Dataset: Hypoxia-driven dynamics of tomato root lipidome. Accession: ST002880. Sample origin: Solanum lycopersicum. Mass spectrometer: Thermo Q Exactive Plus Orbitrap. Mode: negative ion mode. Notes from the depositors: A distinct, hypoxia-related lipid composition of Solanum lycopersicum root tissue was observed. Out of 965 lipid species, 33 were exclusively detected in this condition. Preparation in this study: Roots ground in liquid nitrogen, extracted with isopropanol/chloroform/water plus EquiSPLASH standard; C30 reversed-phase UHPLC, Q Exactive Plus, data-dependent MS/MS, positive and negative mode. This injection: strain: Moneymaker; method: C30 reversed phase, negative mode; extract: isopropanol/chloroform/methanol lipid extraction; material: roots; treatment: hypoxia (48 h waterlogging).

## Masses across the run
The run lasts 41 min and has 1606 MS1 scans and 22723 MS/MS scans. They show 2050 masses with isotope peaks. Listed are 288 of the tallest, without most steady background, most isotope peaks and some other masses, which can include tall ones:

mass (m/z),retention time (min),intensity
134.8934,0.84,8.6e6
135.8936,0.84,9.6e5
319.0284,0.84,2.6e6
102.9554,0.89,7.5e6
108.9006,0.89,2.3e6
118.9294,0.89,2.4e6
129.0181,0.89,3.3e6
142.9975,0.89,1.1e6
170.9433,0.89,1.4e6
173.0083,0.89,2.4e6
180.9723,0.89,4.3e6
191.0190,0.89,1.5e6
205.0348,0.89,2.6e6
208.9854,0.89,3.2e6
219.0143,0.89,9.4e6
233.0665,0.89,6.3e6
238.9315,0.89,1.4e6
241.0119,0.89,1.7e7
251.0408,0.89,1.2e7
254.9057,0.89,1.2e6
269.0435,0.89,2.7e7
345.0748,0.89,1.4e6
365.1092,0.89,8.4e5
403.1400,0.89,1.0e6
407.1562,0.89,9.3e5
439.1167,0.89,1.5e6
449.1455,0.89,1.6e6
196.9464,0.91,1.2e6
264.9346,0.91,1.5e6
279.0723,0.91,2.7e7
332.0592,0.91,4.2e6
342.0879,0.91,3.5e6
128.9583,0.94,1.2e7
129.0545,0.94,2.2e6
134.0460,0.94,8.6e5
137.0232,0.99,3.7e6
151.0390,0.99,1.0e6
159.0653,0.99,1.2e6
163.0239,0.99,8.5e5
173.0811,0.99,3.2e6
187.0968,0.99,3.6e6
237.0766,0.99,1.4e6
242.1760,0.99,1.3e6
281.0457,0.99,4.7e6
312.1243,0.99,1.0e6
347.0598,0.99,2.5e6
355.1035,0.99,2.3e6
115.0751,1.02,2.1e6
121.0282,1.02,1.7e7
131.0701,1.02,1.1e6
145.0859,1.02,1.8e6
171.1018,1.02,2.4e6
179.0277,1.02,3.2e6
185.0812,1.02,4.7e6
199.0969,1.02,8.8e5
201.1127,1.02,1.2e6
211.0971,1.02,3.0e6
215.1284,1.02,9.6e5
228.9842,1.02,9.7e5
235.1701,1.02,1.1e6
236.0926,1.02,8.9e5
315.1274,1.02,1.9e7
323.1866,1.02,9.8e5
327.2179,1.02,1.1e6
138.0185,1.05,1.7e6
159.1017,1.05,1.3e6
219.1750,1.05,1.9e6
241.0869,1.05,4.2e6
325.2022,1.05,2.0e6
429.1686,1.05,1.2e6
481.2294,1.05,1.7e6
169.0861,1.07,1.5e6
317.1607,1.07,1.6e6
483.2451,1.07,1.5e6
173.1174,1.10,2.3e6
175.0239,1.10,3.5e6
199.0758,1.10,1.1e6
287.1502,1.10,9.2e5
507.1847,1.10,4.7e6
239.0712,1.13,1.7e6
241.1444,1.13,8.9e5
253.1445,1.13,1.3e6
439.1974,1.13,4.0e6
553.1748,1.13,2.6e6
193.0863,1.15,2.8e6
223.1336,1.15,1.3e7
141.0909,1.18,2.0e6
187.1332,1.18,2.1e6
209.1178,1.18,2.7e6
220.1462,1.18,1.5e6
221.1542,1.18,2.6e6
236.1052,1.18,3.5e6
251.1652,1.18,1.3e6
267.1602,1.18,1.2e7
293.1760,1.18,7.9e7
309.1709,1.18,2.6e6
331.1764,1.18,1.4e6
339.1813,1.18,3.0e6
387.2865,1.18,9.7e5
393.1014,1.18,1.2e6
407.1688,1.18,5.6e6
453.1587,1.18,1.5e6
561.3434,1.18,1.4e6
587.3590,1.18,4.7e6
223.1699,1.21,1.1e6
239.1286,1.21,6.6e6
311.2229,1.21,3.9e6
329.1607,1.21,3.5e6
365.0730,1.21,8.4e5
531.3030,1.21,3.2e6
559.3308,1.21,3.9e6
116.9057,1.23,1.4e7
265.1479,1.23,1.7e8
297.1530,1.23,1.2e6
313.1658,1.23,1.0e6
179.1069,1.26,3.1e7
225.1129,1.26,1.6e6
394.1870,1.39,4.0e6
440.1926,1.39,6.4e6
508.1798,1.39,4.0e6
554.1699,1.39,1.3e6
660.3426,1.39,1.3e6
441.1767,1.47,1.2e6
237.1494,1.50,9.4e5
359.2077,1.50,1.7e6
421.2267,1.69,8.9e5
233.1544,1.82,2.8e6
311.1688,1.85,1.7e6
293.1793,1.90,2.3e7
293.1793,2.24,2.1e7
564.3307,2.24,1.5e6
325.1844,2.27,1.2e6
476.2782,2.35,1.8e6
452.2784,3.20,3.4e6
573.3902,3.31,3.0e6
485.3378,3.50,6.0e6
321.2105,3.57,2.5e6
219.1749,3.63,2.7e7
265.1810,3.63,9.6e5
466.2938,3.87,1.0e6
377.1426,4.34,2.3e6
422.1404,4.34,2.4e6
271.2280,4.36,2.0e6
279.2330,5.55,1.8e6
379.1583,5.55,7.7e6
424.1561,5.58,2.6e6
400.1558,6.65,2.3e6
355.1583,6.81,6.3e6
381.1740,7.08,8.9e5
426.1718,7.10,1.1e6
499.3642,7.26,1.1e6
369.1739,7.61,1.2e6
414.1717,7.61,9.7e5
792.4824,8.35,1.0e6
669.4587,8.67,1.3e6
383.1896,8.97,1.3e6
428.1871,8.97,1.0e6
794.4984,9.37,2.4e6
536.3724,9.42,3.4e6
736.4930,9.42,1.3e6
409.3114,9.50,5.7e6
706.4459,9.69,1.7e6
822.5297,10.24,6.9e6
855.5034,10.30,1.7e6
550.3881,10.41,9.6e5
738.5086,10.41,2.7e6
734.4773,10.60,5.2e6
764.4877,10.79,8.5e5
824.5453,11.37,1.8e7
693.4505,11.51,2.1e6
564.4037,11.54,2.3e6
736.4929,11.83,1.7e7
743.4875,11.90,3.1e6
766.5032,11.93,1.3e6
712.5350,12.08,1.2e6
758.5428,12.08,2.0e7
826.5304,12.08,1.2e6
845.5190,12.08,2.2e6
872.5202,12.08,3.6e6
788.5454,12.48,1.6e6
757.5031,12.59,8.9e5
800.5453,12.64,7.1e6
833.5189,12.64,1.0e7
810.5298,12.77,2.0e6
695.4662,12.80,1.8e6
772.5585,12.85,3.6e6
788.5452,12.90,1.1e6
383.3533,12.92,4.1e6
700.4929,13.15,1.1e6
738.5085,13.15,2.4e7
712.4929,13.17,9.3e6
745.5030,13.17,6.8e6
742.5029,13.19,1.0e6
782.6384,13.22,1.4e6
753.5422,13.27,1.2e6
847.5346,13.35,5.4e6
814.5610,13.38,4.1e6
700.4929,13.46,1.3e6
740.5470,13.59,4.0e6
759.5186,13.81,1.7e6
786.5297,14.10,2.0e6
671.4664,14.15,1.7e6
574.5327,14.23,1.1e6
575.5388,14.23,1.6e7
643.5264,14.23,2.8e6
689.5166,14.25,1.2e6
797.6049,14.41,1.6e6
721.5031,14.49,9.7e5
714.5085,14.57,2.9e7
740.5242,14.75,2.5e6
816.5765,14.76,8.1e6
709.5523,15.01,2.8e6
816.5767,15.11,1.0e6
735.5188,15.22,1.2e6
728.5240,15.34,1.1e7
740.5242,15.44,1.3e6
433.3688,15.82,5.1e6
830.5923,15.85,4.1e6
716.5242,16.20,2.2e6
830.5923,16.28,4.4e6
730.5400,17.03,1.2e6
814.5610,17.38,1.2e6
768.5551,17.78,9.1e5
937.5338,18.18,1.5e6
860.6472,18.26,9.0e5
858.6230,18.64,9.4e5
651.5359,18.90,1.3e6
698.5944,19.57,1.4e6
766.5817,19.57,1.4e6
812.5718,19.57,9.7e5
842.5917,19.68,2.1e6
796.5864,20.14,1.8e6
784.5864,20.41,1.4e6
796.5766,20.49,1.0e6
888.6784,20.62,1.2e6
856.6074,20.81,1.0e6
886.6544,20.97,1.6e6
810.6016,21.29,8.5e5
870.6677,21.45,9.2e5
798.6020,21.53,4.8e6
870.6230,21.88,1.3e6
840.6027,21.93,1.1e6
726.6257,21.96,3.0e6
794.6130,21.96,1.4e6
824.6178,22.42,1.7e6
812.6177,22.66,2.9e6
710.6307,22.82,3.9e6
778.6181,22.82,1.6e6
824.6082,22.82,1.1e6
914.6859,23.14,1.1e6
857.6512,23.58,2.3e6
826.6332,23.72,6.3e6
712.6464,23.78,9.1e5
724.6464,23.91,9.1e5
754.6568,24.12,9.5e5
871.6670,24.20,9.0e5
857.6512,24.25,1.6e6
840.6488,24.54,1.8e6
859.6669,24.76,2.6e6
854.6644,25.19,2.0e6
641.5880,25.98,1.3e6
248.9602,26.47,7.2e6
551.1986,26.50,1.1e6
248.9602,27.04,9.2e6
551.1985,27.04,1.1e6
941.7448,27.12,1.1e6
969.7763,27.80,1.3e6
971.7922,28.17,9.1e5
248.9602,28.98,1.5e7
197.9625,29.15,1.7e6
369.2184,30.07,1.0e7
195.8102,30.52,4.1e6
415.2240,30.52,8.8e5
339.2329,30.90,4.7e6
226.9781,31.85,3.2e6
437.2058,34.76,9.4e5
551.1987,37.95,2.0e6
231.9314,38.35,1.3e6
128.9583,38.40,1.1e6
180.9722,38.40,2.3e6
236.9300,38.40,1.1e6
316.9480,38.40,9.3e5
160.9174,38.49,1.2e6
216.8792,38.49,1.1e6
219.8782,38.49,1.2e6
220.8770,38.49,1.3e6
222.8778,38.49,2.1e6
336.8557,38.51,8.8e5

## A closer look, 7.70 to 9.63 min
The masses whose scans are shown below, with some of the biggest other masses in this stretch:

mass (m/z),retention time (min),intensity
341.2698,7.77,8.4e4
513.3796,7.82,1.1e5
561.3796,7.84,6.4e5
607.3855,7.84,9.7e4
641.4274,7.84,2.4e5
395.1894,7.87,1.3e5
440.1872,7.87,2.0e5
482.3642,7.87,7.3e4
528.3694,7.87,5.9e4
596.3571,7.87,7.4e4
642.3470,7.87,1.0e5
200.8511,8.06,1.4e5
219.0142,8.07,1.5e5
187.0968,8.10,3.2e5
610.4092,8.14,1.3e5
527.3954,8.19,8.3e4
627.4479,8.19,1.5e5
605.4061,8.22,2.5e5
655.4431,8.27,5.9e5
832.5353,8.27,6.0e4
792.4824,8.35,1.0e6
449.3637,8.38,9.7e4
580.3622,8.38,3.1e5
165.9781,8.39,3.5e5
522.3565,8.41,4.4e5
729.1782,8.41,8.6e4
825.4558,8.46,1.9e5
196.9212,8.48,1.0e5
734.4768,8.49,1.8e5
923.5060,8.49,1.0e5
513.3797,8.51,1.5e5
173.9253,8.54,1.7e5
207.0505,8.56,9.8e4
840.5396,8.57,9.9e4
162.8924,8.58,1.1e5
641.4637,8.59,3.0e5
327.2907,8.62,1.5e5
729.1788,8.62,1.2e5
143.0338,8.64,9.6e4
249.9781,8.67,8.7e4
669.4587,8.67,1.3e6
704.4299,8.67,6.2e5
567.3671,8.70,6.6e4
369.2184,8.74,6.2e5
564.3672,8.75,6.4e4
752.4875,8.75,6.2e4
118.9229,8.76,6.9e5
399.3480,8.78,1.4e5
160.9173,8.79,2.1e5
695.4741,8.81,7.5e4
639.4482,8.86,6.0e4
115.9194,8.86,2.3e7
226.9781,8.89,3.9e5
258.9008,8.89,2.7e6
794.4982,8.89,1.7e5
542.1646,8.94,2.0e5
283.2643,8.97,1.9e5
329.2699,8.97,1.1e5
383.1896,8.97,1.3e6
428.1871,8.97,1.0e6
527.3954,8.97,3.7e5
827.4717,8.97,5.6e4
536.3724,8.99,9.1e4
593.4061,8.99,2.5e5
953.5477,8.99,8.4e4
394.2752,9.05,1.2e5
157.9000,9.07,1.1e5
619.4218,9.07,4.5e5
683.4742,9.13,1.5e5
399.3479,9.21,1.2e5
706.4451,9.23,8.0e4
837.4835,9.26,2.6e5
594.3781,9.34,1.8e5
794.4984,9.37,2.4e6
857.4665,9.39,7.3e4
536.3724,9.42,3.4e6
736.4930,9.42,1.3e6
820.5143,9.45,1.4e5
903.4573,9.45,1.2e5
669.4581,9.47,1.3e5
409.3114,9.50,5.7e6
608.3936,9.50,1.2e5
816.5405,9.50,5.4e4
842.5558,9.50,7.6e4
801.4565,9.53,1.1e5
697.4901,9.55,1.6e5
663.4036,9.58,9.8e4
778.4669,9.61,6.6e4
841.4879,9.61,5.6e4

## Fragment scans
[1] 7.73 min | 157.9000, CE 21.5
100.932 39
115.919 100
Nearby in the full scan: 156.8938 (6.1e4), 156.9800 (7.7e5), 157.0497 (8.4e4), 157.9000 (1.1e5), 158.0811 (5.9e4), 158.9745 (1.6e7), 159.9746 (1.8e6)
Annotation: Reads as inorganic or metal-containing ion.

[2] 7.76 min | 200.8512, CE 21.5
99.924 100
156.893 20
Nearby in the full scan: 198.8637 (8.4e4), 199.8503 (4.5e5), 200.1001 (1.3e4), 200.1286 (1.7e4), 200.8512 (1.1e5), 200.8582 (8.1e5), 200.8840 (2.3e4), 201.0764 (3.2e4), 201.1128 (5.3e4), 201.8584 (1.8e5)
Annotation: Reads as inorganic or metal-containing ion. A better scan would help confirm this. The spectrum may be mixed.

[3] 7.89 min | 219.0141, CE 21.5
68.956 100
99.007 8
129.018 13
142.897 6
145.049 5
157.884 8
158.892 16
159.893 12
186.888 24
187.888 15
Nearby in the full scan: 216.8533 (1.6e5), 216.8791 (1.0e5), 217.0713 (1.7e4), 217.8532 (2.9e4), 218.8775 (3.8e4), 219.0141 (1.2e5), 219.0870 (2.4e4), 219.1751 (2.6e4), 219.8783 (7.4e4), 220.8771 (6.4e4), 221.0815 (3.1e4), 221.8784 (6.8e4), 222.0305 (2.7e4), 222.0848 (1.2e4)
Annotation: Reads as inorganic or metal-containing ion.

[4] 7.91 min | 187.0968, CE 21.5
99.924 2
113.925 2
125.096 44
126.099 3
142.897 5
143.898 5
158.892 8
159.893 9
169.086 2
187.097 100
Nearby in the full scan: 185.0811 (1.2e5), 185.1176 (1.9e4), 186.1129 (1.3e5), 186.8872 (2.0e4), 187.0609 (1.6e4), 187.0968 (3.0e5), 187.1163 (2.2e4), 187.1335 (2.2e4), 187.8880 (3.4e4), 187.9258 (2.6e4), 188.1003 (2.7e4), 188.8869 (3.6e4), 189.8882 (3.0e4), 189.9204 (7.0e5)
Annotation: Reads as inorganic or metal-containing ion. A better scan would help confirm this.

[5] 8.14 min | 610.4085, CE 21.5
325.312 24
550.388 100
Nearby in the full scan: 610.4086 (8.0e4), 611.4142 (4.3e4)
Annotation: Level 3: LPC 21:0 | C29H60NO7P | [M+HCOO]-.
Annotated peaks:
- 325.312 = C21H41O2-
- 550.388 = C28H57NO7P- loss of C2H4O2

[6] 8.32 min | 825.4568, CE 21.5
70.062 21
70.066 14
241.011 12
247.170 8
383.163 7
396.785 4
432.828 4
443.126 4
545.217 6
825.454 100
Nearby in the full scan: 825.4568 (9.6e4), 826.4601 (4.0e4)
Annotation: Tentative composition C43H70O13P-.

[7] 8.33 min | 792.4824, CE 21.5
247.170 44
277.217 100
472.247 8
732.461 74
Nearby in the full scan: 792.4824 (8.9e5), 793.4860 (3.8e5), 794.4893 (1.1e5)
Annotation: Level 3: PC 16:4_18:3 | C42H70NO8P | [M+HCOO]-.
Annotated peaks:
- 247.170 = C16H23O2-
- 277.217 = C18H29O2-
- 472.247 = C23H39NO7P-
- 732.461 = C41H67NO8P- loss of C2H4O2

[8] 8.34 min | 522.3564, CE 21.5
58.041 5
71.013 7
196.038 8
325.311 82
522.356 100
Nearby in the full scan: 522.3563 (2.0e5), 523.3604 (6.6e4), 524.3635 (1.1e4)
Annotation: Level 3: LPE 21:0 | C26H54NO7P | [M-H]-.
Annotated peaks:
- 71.013 = C3H3O2-
- 196.038 = C5H11NO5P-
- 325.311 = C21H41O2-
- 522.356 = C26H53NO7P- precursor

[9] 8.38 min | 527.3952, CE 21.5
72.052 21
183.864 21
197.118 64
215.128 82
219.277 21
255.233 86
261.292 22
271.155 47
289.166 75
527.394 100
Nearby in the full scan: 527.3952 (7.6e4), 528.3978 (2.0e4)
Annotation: The ion is C30H55O7-. Class: Glycerolipids.
Annotated peaks:
- 197.118 = C11H17O3-
- 215.128 = C11H19O4-
- 255.233 = C16H31O2-
- 271.155 = C14H23O5-
- 289.166 = C14H25O6-
- 527.394 = C30H55O7- precursor

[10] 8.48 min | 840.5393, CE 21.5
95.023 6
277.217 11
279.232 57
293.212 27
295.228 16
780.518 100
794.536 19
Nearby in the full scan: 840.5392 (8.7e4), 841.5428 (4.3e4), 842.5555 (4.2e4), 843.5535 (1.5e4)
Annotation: The ion is C45H79NO11P-. Class: Glycerophospholipids.
Annotated peaks:
- 277.217 = C18H29O2-
- 279.232 = C18H31O2-
- 293.212 = C18H29O3-
- 295.228 = C18H31O3-
- 780.518 = C43H75NO9P- loss of C2H4O2
- 794.536 = C44H77NO9P- loss of CH2O2

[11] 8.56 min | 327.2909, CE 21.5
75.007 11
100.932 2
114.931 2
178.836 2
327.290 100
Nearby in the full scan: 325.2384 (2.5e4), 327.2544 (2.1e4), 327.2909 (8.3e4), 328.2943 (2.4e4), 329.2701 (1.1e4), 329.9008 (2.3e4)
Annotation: Tentative composition C20H39O3-.

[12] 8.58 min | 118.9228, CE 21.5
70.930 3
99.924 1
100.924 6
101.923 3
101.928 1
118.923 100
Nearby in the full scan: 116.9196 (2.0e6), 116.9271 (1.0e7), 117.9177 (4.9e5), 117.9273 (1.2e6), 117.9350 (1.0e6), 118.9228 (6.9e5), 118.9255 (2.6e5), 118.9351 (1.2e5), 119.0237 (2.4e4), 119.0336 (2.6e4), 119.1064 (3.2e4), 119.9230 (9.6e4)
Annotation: Reads as inorganic or metal-containing ion.

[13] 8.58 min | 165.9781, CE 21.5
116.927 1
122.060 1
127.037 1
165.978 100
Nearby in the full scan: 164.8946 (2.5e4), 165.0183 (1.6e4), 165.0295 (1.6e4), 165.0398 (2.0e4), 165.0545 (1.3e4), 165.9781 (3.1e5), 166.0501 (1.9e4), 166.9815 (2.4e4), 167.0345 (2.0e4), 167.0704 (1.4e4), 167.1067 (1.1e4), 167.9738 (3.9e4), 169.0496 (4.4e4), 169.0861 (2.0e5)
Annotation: Reads as inorganic or metal-containing ion. A better scan would help confirm this.

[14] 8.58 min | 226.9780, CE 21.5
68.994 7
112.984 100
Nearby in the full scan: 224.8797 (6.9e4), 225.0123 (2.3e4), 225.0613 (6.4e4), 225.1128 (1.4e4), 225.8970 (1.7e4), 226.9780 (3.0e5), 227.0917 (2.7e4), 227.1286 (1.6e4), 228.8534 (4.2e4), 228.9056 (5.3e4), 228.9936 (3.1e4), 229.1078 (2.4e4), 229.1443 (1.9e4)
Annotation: Reads as inorganic or metal-containing ion. A better scan would help confirm this.

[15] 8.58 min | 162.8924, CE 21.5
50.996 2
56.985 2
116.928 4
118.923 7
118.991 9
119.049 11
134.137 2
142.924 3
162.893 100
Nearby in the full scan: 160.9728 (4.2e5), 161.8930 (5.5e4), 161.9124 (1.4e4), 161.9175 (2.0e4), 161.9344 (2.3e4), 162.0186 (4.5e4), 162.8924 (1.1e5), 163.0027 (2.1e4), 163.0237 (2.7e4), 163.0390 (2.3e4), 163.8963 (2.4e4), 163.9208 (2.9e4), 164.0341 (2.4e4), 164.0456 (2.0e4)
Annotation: Reads as inorganic or metal-containing ion. A better scan would help confirm this.

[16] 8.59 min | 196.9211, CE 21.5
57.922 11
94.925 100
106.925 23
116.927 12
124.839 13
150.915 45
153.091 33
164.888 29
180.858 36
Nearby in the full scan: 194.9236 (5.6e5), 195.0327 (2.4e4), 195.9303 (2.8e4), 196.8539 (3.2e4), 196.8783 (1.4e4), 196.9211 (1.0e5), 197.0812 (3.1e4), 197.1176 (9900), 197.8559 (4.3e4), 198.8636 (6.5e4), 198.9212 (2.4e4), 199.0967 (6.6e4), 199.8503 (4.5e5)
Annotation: Reads as inorganic or metal-containing ion.

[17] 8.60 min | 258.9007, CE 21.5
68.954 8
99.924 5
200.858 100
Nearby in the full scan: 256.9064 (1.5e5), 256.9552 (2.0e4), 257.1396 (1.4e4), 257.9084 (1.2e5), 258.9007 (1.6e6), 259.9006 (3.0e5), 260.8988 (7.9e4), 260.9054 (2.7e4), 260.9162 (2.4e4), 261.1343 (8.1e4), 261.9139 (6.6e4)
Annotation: Reads as inorganic or metal-containing ion. A better scan would help confirm this.

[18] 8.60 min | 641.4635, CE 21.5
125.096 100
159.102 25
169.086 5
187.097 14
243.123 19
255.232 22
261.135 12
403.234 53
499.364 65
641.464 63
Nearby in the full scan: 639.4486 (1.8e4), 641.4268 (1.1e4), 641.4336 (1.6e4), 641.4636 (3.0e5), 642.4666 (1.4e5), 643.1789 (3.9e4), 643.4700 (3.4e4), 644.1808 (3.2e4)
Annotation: The ion is C36H65O9-. Class: Fatty Acyls.
Annotated peaks:
- 159.102 = C8H15O3-
- 169.086 = C9H13O3-
- 187.097 = C9H15O4-
- 243.123 = C12H19O5-
- 255.232 = C16H31O2-
- 261.135 = C12H21O6-
- 403.234 = C20H35O8-
- 499.364 = C28H51O7-
- 641.464 = C36H65O9- precursor

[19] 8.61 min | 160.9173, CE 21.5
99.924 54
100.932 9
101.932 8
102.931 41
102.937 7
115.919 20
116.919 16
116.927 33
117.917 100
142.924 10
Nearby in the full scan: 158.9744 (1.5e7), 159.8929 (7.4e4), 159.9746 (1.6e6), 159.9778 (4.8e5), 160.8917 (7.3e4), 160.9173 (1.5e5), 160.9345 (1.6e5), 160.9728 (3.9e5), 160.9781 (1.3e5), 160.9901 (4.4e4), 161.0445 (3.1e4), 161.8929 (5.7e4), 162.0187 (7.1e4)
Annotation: Reads as inorganic or metal-containing ion. The spectrum may be mixed.

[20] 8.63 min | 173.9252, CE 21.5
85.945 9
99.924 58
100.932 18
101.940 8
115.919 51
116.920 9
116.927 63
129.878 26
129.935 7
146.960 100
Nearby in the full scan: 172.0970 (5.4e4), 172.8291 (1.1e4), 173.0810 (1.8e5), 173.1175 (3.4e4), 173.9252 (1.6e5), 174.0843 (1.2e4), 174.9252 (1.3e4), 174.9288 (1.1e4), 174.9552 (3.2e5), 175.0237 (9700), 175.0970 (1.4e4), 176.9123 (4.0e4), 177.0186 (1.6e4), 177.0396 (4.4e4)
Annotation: Reads as inorganic or metal-containing ion.

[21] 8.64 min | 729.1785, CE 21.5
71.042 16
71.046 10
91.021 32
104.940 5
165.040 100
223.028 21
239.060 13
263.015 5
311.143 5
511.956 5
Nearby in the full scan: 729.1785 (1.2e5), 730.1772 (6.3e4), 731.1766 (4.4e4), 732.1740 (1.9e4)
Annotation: Unassigned.

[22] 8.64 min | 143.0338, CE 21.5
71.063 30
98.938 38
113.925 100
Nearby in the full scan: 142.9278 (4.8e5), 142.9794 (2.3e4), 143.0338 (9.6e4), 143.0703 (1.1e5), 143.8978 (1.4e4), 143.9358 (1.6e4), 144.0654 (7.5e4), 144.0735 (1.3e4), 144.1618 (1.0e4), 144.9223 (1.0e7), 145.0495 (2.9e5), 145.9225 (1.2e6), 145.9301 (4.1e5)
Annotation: Reads as inorganic or metal-containing ion. The spectrum may be mixed.

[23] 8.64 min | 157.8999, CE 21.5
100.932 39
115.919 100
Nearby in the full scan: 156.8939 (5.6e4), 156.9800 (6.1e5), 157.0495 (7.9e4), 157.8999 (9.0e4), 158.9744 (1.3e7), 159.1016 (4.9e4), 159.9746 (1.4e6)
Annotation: Reads as inorganic or metal-containing ion.

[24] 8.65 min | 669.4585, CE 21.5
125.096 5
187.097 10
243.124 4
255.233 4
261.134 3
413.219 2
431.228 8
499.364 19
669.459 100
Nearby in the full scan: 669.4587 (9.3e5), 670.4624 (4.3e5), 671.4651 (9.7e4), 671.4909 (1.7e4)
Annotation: Tentative composition C37H65O10-.
Annotated peaks:
- 187.097 = C9H15O4-
- 243.124 = C12H19O5-
- 255.233 = C16H31O2-
- 261.134 = C12H21O6-
- 413.219 = C21H33O8-
- 431.228 = C21H35O9-
- 499.364 = C28H51O7-
- 669.459 = C37H65O10- precursor

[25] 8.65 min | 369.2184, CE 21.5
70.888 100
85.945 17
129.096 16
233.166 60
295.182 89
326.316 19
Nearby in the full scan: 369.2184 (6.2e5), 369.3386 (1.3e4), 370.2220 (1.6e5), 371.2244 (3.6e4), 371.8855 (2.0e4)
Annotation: Tentative composition C22H29N2O3-. A better scan would help confirm this.

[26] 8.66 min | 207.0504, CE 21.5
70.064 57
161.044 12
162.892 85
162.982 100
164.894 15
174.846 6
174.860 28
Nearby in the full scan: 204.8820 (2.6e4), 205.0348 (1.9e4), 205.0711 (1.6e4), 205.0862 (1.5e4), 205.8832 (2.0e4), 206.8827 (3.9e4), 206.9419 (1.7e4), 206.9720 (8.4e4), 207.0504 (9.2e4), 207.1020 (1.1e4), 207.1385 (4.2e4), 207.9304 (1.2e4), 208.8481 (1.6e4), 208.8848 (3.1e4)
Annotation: Reads as inorganic or metal-containing ion. The spectrum may be mixed.

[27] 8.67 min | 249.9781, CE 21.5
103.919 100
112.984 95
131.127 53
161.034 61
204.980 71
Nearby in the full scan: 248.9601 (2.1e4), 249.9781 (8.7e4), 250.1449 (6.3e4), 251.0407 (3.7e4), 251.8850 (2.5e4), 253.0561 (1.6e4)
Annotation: Reads as inorganic or metal-containing ion.

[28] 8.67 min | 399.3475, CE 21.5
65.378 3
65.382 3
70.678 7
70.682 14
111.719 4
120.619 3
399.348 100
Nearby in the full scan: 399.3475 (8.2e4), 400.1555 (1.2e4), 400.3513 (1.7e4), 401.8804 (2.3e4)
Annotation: Tentative composition C24H47O4-. A better scan would help confirm this.

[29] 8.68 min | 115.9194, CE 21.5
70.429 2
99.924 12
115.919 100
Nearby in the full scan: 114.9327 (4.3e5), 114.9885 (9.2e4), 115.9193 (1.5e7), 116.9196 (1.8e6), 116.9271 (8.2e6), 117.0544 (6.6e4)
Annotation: Reads as inorganic or metal-containing ion. A better scan would help confirm this.

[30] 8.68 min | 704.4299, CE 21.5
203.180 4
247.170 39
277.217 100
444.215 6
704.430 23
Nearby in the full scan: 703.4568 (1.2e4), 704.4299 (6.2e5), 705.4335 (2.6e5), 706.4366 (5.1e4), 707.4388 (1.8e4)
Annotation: Lipid: PE 16:4_18:3 (C39H64NO8P, [M-H]-).
Annotated peaks:
- 203.180 = C15H23-
- 247.170 = C16H23O2-
- 277.217 = C18H29O2-
- 444.215 = C21H35NO7P-
- 704.430 = C39H63NO8P- precursor

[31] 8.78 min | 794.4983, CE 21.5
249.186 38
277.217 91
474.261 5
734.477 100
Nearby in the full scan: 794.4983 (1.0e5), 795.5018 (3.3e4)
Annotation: Fragments are those of a phosphatidylcholine. Mass fits PC 16:3_18:3, C42H72NO8P, as [M+HCOO]-.
Annotated peaks:
- 249.186 = C16H25O2-
- 277.217 = C18H29O2-
- 474.261 = C23H41NO7P-
- 734.477 = C41H69NO8P- loss of C2H4O2

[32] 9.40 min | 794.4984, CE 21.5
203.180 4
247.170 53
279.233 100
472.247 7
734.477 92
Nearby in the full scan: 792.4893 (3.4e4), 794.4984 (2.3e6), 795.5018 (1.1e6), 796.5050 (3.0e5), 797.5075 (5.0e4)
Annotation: Lipid: PC 16:4_18:2 (C42H72NO8P, [M+HCOO]-).
Annotated peaks:
- 203.180 = C15H23-
- 247.170 = C16H23O2-
- 279.233 = C18H31O2-
- 472.247 = C23H39NO7P-
- 734.477 = C41H69NO8P- loss of C2H4O2

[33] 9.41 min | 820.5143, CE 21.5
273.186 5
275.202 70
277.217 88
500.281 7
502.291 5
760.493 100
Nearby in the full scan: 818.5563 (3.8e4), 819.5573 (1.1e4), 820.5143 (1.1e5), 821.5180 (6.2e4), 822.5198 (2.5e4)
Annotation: PC 18:3_18:4, C44H74NO8P, [M+HCOO]-; phosphatidylcholine by its class-specific fragments.
Annotated peaks:
- 273.186 = C18H25O2-
- 275.202 = C18H27O2-
- 277.217 = C18H29O2-
- 760.493 = C43H71NO8P- loss of C2H4O2

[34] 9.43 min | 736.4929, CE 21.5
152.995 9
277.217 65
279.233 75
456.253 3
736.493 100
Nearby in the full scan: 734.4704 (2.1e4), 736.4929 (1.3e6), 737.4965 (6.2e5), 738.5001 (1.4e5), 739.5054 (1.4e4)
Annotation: C41H71NO8P-; most likely C41H72NO8P as [M-H]-. No structure assigned. Class: Glycerophospholipids.
Annotated peaks:
- 152.995 = C3H6O5P-
- 277.217 = C18H29O2-
- 279.233 = C18H31O2-
- 456.253 = C23H39NO6P-
- 736.493 = C41H71NO8P- precursor

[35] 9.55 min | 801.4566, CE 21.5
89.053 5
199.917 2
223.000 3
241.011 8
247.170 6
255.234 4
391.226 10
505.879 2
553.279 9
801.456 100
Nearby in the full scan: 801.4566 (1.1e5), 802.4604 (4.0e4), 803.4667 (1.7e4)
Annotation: Level 3: PI 16:0_16:4 | C41H71O13P | [M-H]-.
Annotated peaks:
- 223.000 = C6H8O7P-
- 241.011 = C6H10O8P-
- 247.170 = C16H23O2-
- 255.234 = C16H31O2-
- 391.226 = C19H36O6P-
- 553.279 = C25H46O11P-
- 801.456 = C41H70O13P- precursor

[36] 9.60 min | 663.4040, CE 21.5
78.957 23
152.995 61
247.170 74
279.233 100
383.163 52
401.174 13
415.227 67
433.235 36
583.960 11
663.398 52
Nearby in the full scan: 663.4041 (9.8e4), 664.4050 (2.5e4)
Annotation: PA 16:4_18:2, C37H61O8P, [M-H]-; phosphatidic acid by its class-specific fragments.
Annotated peaks:
- 152.995 = C3H6O5P-
- 247.170 = C16H23O2-
- 279.233 = C18H31O2-
- 383.163 = C19H28O6P-
- 401.174 = C19H30O7P-
- 433.235 = C21H38O7P-
- 663.398 = C37H60O8P- precursor

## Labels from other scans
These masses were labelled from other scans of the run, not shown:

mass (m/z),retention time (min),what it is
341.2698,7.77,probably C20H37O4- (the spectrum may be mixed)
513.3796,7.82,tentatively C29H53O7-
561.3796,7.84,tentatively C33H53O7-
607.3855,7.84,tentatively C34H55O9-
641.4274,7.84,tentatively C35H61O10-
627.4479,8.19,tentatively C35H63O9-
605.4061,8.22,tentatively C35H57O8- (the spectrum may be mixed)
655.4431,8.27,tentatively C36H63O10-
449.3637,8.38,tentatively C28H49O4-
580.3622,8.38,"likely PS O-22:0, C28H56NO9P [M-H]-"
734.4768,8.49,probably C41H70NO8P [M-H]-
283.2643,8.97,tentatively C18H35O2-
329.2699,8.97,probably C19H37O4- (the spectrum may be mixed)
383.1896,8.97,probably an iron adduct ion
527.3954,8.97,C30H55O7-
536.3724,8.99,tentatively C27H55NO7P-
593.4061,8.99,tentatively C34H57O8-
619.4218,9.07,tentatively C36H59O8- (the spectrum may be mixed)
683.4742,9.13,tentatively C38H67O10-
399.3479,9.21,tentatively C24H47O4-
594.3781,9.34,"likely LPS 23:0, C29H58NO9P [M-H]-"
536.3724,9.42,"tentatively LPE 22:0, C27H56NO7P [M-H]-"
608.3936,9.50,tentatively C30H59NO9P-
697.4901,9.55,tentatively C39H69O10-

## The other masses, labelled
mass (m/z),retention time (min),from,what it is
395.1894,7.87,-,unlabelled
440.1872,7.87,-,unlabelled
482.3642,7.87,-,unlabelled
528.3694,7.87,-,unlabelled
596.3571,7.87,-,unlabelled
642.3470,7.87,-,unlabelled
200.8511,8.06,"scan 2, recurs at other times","probably an inorganic or metal-containing ion (perhaps background, or a peak's tail)"
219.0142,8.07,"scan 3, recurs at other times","probably an inorganic or metal-containing ion (perhaps background, or a peak's tail)"
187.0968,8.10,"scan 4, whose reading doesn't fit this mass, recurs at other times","unlabelled (perhaps background, or a peak's tail)"
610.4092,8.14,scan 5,"LPC 21:0, C29H60NO7P [M+HCOO]-"
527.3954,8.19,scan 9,C30H55O7-
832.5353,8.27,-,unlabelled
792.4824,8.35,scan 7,"PC 16:4_18:3, C42H70NO8P [M+HCOO]-"
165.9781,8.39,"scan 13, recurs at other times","probably an inorganic or metal-containing ion (perhaps background, or a peak's tail)"
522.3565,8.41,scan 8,"LPE 21:0, C26H54NO7P [M-H]-"
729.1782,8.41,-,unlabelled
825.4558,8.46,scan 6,tentatively C43H70O13P-
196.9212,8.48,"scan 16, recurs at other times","probably an inorganic or metal-containing ion (perhaps background, or a peak's tail)"
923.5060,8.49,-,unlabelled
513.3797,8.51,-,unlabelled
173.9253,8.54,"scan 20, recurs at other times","probably an inorganic or metal-containing ion (perhaps background, or a peak's tail)"
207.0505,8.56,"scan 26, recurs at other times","probably an inorganic or metal-containing ion (perhaps background, or a peak's tail)"
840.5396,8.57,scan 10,C45H79NO11P-
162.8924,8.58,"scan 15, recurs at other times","probably an inorganic or metal-containing ion (perhaps background, or a peak's tail)"
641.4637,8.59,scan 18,C36H65O9-
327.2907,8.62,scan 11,tentatively C20H39O3-
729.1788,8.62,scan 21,unlabelled
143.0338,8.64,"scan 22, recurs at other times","probably an inorganic or metal-containing ion (perhaps background, or a peak's tail)"
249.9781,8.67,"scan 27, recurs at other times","probably an inorganic or metal-containing ion (perhaps background, or a peak's tail)"
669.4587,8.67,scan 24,tentatively C37H65O10-
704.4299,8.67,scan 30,"PE 16:4_18:3, C39H64NO8P [M-H]-"
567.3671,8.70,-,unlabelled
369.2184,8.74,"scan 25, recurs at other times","tentatively C22H29N2O3- (perhaps background, or a peak's tail)"
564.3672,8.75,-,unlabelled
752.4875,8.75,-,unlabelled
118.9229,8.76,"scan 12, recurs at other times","probably an inorganic or metal-containing ion (perhaps background, or a peak's tail)"
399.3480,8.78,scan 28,tentatively C24H47O4-
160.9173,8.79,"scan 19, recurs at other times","probably an inorganic or metal-containing ion (perhaps background, or a peak's tail)"
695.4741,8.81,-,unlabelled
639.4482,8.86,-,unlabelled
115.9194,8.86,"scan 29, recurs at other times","probably an inorganic or metal-containing ion (perhaps background, or a peak's tail)"
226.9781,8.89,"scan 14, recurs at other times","probably an inorganic or metal-containing ion (perhaps background, or a peak's tail)"
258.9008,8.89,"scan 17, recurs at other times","probably an inorganic or metal-containing ion (perhaps background, or a peak's tail)"
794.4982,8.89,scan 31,"PC 16:3_18:3, C42H72NO8P [M+HCOO]-"
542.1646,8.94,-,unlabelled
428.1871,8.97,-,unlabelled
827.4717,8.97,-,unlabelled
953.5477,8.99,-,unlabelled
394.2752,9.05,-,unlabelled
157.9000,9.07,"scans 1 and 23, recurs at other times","probably an inorganic or metal-containing ion (perhaps background, or a peak's tail)"
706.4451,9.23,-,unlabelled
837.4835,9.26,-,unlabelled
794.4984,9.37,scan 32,"PC 16:4_18:2, C42H72NO8P [M+HCOO]-"
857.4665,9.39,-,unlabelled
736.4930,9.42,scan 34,probably C41H72NO8P [M-H]-
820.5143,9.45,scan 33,"PC 18:3_18:4, C44H74NO8P [M+HCOO]-"
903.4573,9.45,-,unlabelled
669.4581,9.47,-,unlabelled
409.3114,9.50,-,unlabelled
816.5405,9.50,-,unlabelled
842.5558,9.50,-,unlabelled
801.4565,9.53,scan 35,"PI 16:0_16:4, C41H71O13P [M-H]-"
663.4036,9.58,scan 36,"PA 16:4_18:2, C37H61O8P [M-H]-"
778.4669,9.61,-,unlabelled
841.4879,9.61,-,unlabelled